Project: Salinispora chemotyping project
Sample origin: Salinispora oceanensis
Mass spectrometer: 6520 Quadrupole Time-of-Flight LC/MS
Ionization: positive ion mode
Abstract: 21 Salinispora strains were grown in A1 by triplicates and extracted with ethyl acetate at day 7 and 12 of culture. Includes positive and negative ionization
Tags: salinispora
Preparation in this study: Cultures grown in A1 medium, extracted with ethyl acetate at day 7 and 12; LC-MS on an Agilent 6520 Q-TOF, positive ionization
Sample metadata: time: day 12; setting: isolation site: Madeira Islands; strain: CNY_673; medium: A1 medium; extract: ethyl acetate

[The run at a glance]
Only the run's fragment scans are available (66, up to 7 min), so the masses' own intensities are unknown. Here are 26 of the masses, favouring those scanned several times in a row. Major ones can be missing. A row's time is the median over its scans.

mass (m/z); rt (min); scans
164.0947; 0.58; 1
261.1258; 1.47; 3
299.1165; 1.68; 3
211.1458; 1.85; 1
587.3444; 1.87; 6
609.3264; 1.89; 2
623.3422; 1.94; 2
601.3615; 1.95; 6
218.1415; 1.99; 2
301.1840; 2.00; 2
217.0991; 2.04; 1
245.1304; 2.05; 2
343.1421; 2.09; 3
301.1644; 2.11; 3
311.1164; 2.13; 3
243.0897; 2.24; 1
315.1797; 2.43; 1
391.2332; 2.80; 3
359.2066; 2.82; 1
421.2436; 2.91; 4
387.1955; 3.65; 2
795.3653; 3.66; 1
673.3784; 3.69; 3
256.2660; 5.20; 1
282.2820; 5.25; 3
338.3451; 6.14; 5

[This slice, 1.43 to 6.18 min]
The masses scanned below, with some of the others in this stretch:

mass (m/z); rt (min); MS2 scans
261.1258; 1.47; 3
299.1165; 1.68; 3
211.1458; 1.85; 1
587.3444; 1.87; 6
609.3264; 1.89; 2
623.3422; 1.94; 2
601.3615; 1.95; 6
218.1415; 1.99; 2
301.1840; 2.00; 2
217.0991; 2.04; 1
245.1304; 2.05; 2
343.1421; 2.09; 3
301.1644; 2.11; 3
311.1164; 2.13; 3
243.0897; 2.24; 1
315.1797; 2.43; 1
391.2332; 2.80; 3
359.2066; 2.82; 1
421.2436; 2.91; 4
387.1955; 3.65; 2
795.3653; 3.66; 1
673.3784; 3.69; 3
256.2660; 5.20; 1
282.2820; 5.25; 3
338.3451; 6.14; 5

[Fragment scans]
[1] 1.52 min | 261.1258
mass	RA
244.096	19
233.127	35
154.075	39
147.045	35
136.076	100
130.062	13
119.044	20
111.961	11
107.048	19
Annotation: [M+H]+ of C14H16N2O3; probably cyclo(tyrosyl-prolyl), O=C1NC(Cc2ccc(O)cc2)C(=O)N2CCCC12 or a near isomer. Class: Carboxylic acids and derivatives.
Peak formulas, by exact mass:
  107.048 C7H7O+ (loss of C7H10N2O2)
  119.044 C3H7N2O3+ (loss of C11H10)
  136.076 C8H10NO+ (loss of C6H7NO2)
  154.075 C7H10N2O2+•
  233.127 C13H17N2O2+ (loss of CO)
  244.096 C14H14NO3+ (loss of NH3)

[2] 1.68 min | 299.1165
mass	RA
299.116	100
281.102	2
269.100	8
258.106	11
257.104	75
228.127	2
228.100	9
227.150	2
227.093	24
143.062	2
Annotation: Neutral losses: C2H2O to 257.104. Candidate ion formulas, none certain: C11H23O7S+ 0.25. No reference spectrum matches.

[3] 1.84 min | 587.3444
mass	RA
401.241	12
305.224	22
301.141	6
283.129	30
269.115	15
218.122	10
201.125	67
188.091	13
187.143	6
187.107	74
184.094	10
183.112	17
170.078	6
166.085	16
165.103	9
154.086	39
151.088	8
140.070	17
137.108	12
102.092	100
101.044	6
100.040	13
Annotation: Likely desmethylenylnocardamine, O=C1CCC(=O)N(O)CCCCCNC(=O)CCC(=O)N(O)CCCCNC(=O)CCC(=O)N(O)CCCCCN1 (C26H46N6O9, [M+H]+). Class: Macrolactams.
Candidates for C26H46N6O9 [M+H]+, with the chance of each:
  desmethylenylnocardamine, O=C1CCC(=O)N(O)CCCCCNC(=O)CCC(=O)N(O)CCCCNC(=O)CCC(=O)N(O)CCCCCN1: 0.83
  something else: 0.17
Peak formulas, by exact mass:
  100.040 C4H6NO2+
  102.092 C5H12NO+
  137.108 C8H13N2+
  140.070 C7H10NO2+
  154.086 C8H12NO2+
  165.103 C9H13N2O+
  170.078 C3H12N3O5+
  183.112 C9H15N2O2+
  187.107 C8H15N2O3+
  188.091 C8H14NO4+
  201.125 C12H15N3+•

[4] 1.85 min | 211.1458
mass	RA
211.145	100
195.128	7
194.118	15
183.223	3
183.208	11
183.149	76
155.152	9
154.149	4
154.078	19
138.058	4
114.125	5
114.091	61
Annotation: [M+H]+ of C11H18N2O2; probably Cyclo(proline-leucine), CC(C)CC1NC(=O)C2CCCN2C1=O or a near isomer. Class: Carboxylic acids and derivatives. A better scan would help confirm this.
Candidates for C11H18N2O2 [M+H]+, with the chance of each:
  Cyclo(proline-leucine), CC(C)CC1NC(=O)C2CCCN2C1=O: 0.34
  something else: 0.66
Peak formulas, by exact mass:
  114.091 C6H12NO+ (loss of C5H7NO)
  183.149 C10H19N2O+ (loss of CO)
  194.118 C11H16NO2+ (loss of NH3)
  211.145 C11H19N2O2+ (precursor)

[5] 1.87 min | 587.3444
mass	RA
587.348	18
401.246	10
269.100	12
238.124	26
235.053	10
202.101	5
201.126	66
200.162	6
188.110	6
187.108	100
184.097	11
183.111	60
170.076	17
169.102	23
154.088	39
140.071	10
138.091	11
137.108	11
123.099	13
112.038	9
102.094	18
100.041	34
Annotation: Likely desmethylenylnocardamine, O=C1CCC(=O)N(O)CCCCCNC(=O)CCC(=O)N(O)CCCCNC(=O)CCC(=O)N(O)CCCCCN1 (C26H46N6O9, [M+H]+). Class: Macrolactams.
Candidates for C26H46N6O9 [M+H]+, with the chance of each:
  desmethylenylnocardamine, O=C1CCC(=O)N(O)CCCCCNC(=O)CCC(=O)N(O)CCCCNC(=O)CCC(=O)N(O)CCCCCN1: 0.85
  something else: 0.15
Peak formulas, by exact mass:
  112.038 C5H6NO2+
  138.091 C8H12NO+
  140.071 C7H10NO2+
  169.102 C13H13+
  170.076 C3H12N3O5+
  183.111 C9H15N2O2+
  184.097 C9H14NO3+
  187.108 C8H15N2O3+
  201.126 C14H17O+
  238.124 C16H16NO+

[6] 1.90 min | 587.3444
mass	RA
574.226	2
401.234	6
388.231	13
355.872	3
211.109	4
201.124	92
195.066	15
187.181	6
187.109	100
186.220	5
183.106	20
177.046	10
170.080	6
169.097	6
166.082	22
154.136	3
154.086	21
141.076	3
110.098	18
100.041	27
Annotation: Likely desmethylenylnocardamine, O=C1CCC(=O)N(O)CCCCCNC(=O)CCC(=O)N(O)CCCCNC(=O)CCC(=O)N(O)CCCCCN1 (C26H46N6O9, [M+H]+). Class: Macrolactams.
Candidates for C26H46N6O9 [M+H]+, with the chance of each:
  desmethylenylnocardamine, O=C1CCC(=O)N(O)CCCCCNC(=O)CCC(=O)N(O)CCCCNC(=O)CCC(=O)N(O)CCCCCN1: 0.85
  something else: 0.15
Peak formulas, by exact mass:
  154.086 C8H12NO2+
  166.082 C4H12N3O4+
  169.097 C8H13N2O2+
  170.080 C8H12NO3+
  186.220 C12H28N+
  187.109 C11H13N3+•
  187.181 C10H23N2O+
  201.124 C9H17N2O3+

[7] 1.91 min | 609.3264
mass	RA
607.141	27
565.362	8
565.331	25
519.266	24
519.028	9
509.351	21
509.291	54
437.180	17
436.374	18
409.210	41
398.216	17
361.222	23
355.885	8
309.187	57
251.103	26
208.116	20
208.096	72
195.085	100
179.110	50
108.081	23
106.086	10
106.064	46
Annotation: Appears at about the same time as scan 3, and the two masses fit one molecule, C26H46N6O9, as [M+H]+ there and [M+Na]+ here. Likely desmethylenylnocardamine, O=C1CCC(=O)N(O)CCCCCNC(=O)CCC(=O)N(O)CCCCNC(=O)CCC(=O)N(O)CCCCCN1 (C26H46N6O9, [M+Na]+). A better scan would help confirm this.
Candidates for C26H46N6O9 [M+Na]+, with the chance of each:
  desmethylenylnocardamine, O=C1CCC(=O)N(O)CCCCCNC(=O)CCC(=O)N(O)CCCCNC(=O)CCC(=O)N(O)CCCCCN1: 0.88
  something else: 0.12
Peak formulas, by exact mass:
  106.064 C7H8N+
  106.086 C4H12NO2+
  108.081 C7H10N+
  208.096 C11H14NO3+
  208.116 C7H15N5NaO+
  565.331 C25H46N6NaO7+ (loss of CO2)

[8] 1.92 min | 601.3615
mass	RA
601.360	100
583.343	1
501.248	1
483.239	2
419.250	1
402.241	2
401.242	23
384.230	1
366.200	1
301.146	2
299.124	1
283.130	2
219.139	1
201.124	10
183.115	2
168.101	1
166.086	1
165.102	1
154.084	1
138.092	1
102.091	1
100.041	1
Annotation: Level 2: deferrioxamine E | C27H48N6O9 | [M+H]+ | O=C1CCC(=O)N(O)CCCCCNC(=O)CCC(=O)N(O)CCCCCNC(=O)CCC(=O)N(O)CCCCCN1 A positional isomer or stereoisomer could give the same spectrum. (Phenylpropanoids and polyketides > Macrolactams).
Peak formulas, by exact mass:
  102.091 C5H12NO+
  165.102 C9H13N2O+
  166.086 C9H12NO2+
  168.101 C9H14NO2+
  201.124 C9H17N2O3+
  219.139 C14H19O2+
  401.242 C20H35NO7+•
  402.241 C15H36N3O9+ (loss of C12H13N3)
  419.250 C18H35N4O7+ (loss of C9H14N2O2)
  583.343 C27H47N6O8+ (loss of H2O)
  601.360 C27H49N6O9+ (precursor)

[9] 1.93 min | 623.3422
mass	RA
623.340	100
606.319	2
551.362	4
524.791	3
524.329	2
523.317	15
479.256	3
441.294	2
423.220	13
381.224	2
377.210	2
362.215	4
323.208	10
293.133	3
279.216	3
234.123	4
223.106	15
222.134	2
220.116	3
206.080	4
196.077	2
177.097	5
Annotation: Elutes with scan 8, and together they fit one molecule, C27H48N6O9, as [M+H]+ there and [M+Na]+ here. Tentatively deferrioxamine E, O=C1CCC(O)=NCCCCCN(O)C(=O)CCC(O)=NCCCCCN(O)C(=O)CCC(O)=NCCCCCN1O (C27H48N6O9, [M+Na]+). Class: Macrolactams.
Candidates for C27H48N6O9 [M+Na]+, with the chance of each:
  deferrioxamine E, O=C1CCC(O)=NCCCCCN(O)C(=O)CCC(O)=NCCCCCN(O)C(=O)CCC(O)=NCCCCCN1O: 0.58
  something else: 0.42
Peak formulas, by exact mass:
  177.097 C5H13N4O3+
  196.077 C13H10NO+
  223.106 C9H16N2NaO3+
  479.256 C20H36N6NaO6+ (loss of C7H12O3)
  623.340 C27H48N6NaO9+ (precursor)

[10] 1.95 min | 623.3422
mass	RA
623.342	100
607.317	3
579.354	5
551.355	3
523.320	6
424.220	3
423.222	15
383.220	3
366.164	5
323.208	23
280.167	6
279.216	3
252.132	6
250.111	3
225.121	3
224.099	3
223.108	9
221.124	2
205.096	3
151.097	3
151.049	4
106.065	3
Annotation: Elutes with scan 8, and the two masses fit one molecule, C27H48N6O9, as [M+H]+ there and [M+Na]+ here. Without that clue: Small ions: 106.065 C7H8N+. No formula scored well. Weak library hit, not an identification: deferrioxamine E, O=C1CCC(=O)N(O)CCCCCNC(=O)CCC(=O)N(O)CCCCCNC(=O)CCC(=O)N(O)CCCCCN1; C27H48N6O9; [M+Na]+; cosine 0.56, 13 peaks.

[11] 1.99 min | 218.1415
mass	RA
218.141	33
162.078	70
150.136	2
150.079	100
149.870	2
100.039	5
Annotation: Best ion formula, uncertain: C11H16N5+. A better scan would help confirm this.

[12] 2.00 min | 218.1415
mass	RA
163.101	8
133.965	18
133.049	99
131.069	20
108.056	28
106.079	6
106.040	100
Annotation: Ion formula C11H16N5+; adduct and structure open. A better scan would help confirm this. Much of the strong signal is not assigned to this ion.

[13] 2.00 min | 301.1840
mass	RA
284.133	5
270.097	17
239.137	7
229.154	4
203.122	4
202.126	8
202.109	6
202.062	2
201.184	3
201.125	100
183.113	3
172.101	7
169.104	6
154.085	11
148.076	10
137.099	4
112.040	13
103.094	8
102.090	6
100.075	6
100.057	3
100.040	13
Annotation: Small ions: 100.040 C4H6NO2+. No formula scored well. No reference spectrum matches.

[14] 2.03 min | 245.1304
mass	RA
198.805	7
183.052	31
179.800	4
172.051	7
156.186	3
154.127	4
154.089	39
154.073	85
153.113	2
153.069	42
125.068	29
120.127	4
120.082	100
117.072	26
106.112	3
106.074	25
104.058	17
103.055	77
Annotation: Ion formula C14H17N2O2+; adduct and structure open. A better scan would help confirm this.

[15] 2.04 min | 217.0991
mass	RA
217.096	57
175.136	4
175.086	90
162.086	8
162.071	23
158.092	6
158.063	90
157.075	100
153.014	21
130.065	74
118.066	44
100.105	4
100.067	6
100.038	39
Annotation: Tentatively N-Acetyl-beta-oxotryptamine, CC(=O)NCC(=O)c1c[nH]c2ccccc12 (C12H12N2O2, [M+H]+).
Candidates for C12H12N2O2 [M+H]+, with the chance of each:
  N-Acetyl-beta-oxotryptamine, CC(=O)NCC(=O)c1c[nH]c2ccccc12: 0.69
  N-[(1S)-1-(1H-indol-3-yl)-2-oxoethyl]acetamide, CC(=O)NC(C=O)c1c[nH]c2ccccc12: 0.04
  something else: 0.27
Peak formulas, by exact mass:
  100.038 C4H6NO2+ (loss of C8H7N)
  118.066 C8H8N+ (loss of C4H5NO2)
  130.065 C9H8N+ (loss of C3H5NO2)
  157.075 C10H9N2+ (loss of C2H4O2)
  175.086 C10H11N2O+ (loss of C2H2O)
  217.096 C12H13N2O2+ (precursor)

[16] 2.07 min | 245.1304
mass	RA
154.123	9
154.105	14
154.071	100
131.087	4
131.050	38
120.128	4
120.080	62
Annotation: Ion formula C14H17N2O2+; adduct and structure open. A better scan would help confirm this. Much of the strong signal is not assigned to this ion.

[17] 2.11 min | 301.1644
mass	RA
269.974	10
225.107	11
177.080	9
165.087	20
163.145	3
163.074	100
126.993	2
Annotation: Ion C11H21N6O4+, likely [M+H]+ of C11H20N6O4; structure open. A better scan would help confirm this.
Candidates, with the chance of each:
  COCNc1nc(N(CO)COC)nc(N(CO)COC)n1 as [M+H-H2O]+: 0.15
  COCNc1nc(NC(C)=O)nc(N(COC)COC)n1 as [M+H]+: 0.06
  COCN(CO)c1nc(NCO)nc(N(COC)COC)n1 as [M+H-H2O]+: 0.05
  COCNc1nc(N(C)COC)nc(N(C=O)COC)n1 as [M+H]+: 0.03
  something else: 0.71

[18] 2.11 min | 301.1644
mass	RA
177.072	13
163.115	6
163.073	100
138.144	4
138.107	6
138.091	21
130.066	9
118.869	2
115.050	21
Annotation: Ion C11H21N6O4+, likely [M+H]+ of C11H20N6O4; structure open. A better scan would help confirm this.
Candidates, with the chance of each:
  COCNc1nc(N(CO)COC)nc(N(CO)COC)n1 as [M+H-H2O]+: 0.15
  COCNc1nc(NC(C)=O)nc(N(COC)COC)n1 as [M+H]+: 0.06
  COCN(CO)c1nc(NCO)nc(N(COC)COC)n1 as [M+H-H2O]+: 0.05
  COCNc1nc(N(C)COC)nc(N(C=O)COC)n1 as [M+H]+: 0.03
  something else: 0.71
Peak formulas, by exact mass:
  115.050 C4H7N2O2+ (loss of C7H14N4O2)
  138.091 C8H12NO+ (loss of C3H9N5O3)
  163.073 C6H7N6+

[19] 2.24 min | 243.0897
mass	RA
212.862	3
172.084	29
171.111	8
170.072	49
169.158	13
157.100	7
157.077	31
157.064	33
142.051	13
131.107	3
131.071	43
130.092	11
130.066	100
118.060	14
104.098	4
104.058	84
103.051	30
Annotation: Ion formula C12H11N4O2+; adduct and structure open. A better scan would help confirm this.

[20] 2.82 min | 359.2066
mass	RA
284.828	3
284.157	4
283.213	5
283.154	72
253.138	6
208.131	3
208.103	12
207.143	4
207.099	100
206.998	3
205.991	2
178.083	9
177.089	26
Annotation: Ion formula C14H27N6O5+; adduct and structure open. Class: Organonitrogen compounds.
Peak formulas, by exact mass:
  178.083 C5H12N3O4+ (loss of C9H15N3O)
  207.099 C10H13N3O2+•
  283.154 C13H21N3O4+•

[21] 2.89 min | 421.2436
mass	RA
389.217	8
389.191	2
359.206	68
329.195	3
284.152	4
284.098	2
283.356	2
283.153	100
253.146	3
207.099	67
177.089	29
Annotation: Likely COCOCN(COC)c1nc(N(COC)COC)nc(N(COC)COC)n1 (C16H32N6O7, [M+H]+). Class: Organonitrogen compounds.
Candidates for C16H32N6O7 [M+H]+, with the chance of each:
  COCOCN(COC)c1nc(N(COC)COC)nc(N(COC)COC)n1: 0.74
  something else: 0.26
Peak formulas, by exact mass:
  207.099 C8H11N6O+
  359.206 C14H27N6O5+ (loss of C2H6O2)

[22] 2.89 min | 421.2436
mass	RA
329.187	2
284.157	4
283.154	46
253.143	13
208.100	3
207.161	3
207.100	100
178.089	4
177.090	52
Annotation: Likely COCOCN(COC)c1nc(N(COC)COC)nc(N(COC)COC)n1 (C16H32N6O7, [M+H]+). Class: Organonitrogen compounds.
Candidates for C16H32N6O7 [M+H]+, with the chance of each:
  COCOCN(COC)c1nc(N(COC)COC)nc(N(COC)COC)n1: 0.76
  something else: 0.24
Peak formulas, by exact mass:
  177.090 C11H13O2+

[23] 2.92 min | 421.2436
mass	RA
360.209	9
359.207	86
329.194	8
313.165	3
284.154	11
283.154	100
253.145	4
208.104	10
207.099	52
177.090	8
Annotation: Likely COCOCN(COC)c1nc(N(COC)COC)nc(N(COC)COC)n1 (C16H32N6O7, [M+H]+). Class: Organonitrogen compounds.
Candidates for C16H32N6O7 [M+H]+, with the chance of each:
  COCOCN(COC)c1nc(N(COC)COC)nc(N(COC)COC)n1: 0.74
  something else: 0.26
Peak formulas, by exact mass:
  177.090 C11H13O2+
  207.099 C8H11N6O+

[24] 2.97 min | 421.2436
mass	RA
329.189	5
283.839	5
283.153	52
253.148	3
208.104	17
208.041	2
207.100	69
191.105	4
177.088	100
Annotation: Likely COCOCN(COC)c1nc(N(COC)COC)nc(N(COC)COC)n1 (C16H32N6O7, [M+H]+). Class: Organonitrogen compounds.
Candidates for C16H32N6O7 [M+H]+, with the chance of each:
  COCOCN(COC)c1nc(N(COC)COC)nc(N(COC)COC)n1: 0.75
  something else: 0.25
Peak formulas, by exact mass:
  191.105 C12H15O2+

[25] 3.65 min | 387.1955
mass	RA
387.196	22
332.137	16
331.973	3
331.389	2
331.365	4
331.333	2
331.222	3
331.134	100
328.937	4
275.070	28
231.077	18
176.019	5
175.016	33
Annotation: Candidate ion formulas, none certain: C18H31N2O5S+ 0.09. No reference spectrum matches.

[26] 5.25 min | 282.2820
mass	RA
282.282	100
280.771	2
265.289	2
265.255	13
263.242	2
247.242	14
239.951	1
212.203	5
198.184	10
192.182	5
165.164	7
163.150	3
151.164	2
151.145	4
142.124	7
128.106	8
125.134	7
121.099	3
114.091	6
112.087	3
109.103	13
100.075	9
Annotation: Neutral losses: NH3 to 265.255. No formula scored well. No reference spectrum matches.

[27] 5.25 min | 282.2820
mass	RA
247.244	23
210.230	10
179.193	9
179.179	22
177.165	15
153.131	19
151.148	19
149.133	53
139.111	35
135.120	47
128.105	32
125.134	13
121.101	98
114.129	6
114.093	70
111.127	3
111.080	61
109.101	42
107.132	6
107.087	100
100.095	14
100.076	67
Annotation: Best ion formula, uncertain: C18H36NO+. A better scan would help confirm this.
Peak formulas, by exact mass:
  100.076 C5H10NO+ (loss of C13H26)
  109.101 C8H13+ (loss of C10H23NO)
  111.080 C7H11O+ (loss of C11H25N)
  121.101 C9H13+
  139.111 C9H15O+ (loss of C9H21N)
  149.133 C11H17+
  151.148 C11H19+ (loss of C7H17NO)
  179.179 C13H23+ (loss of C5H13NO)

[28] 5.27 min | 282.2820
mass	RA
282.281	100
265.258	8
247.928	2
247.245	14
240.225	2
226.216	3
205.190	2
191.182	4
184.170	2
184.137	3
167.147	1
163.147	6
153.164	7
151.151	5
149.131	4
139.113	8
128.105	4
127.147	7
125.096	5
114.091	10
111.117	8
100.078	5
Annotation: Ion formula C18H36NO+; adduct and structure open. A better scan would help confirm this.

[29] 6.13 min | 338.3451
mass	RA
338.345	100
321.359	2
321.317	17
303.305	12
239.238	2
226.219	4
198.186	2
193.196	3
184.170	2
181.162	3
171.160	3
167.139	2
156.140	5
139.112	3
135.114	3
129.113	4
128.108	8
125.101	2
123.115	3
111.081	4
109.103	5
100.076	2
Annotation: Neutral losses: NH3 to 321.317. No formula scored well. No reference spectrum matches.

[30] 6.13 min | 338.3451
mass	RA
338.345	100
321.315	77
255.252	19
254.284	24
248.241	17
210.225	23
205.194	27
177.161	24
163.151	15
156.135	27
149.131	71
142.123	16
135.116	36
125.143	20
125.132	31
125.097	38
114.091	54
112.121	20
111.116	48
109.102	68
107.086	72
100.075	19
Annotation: Candidate ion formulas, none certain: C22H44NO+ 0.57. Top candidate: [M+H]+ of C22H43NO. Assuming C22H44NO+: assigned ions: 321.315 C22H41O+, 254.284 C17H36N+, 149.131 C11H17+, 142.123 C8H16NO+, 135.116 C10H15+, 125.132 C9H17+, 125.097 C8H13O+, 114.091 C6H12NO+, 111.116 C8H15+, 109.102 C8H13+, 107.086 C8H11+, 100.075 C5H10NO+. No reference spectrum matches.

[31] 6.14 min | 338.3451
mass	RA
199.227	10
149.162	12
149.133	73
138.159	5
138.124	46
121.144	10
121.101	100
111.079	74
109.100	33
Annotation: Best ion formula, uncertain: C22H44NO+. A better scan would help confirm this.
Peak formulas, by exact mass:
  109.100 C8H13+
  111.079 C7H11O+
  121.101 C9H13+

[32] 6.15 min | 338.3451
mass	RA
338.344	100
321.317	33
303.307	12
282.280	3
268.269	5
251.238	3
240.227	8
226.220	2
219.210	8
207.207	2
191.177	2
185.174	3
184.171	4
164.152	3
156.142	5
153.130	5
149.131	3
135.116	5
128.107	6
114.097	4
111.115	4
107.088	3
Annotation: Neutral losses: NH3 to 321.317, H2O + NH3 to 303.307. Small ions: 128.107 C7H14NO+. No formula scored well. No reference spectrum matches.

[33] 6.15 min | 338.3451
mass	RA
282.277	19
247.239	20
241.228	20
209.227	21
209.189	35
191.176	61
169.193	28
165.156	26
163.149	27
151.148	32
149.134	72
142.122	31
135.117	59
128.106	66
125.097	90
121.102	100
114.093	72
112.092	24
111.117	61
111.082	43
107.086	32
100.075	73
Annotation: Small ions: 135.117 C10H15+, 121.102 C9H13+, 111.117 C8H15+, 107.086 C8H11+. No formula scored well. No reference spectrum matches.

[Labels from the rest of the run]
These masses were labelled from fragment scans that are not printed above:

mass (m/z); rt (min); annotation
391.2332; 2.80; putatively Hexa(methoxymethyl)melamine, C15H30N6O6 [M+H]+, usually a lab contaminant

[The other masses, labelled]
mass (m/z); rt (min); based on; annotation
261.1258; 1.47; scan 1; likely cyclo(tyrosyl-prolyl) or an isomer, C14H16N2O3 [M+H]+
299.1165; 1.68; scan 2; unknown
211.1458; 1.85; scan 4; likely Cyclo(proline-leucine) or an isomer, C11H18N2O2 [M+H]+
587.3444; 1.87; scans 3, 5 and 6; likely desmethylenylnocardamine, C26H46N6O9 [M+H]+
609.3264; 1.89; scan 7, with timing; probably [M+Na]+ of the molecule that gives 587.3444 (likely desmethylenylnocardamine)
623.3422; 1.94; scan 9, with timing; probably [M+Na]+ of the molecule that gives 601.3615 (putatively deferrioxamine E)
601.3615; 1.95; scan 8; putatively deferrioxamine E, C27H48N6O9 [M+H]+
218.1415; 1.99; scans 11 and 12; tentatively C11H16N5+
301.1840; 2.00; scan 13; unknown
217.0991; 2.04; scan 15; tentatively N-Acetyl-beta-oxotryptamine, C12H12N2O2 [M+H]+
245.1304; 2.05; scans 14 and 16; probably C14H17N2O2+
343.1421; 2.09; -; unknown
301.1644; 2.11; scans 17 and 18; probably C11H20N6O4 [M+H]+
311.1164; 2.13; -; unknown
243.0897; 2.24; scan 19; probably C12H11N4O2+
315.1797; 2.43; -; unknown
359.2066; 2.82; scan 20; C14H27N6O5+
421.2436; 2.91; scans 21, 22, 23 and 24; likely COCOCN(COC)c1nc(N(COC)COC)nc(N(COC)COC)n1, C16H32N6O7 [M+H]+, usually a lab contaminant
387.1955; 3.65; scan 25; unknown
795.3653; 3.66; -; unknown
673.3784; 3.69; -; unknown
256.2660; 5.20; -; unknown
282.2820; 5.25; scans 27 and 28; tentatively C18H36NO+
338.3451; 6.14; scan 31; tentatively C22H44NO+

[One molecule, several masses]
- At 1.87 min, 2 masses probably come from one molecule, likely desmethylenylnocardamine (C26H46N6O9): 587.3444 [M+H]+ and 609.3264 [M+Na]+.
- At 1.95 min, 2 masses probably come from one molecule, putatively deferrioxamine E (C27H48N6O9): 601.3615 [M+H]+ and 623.3422 [M+Na]+.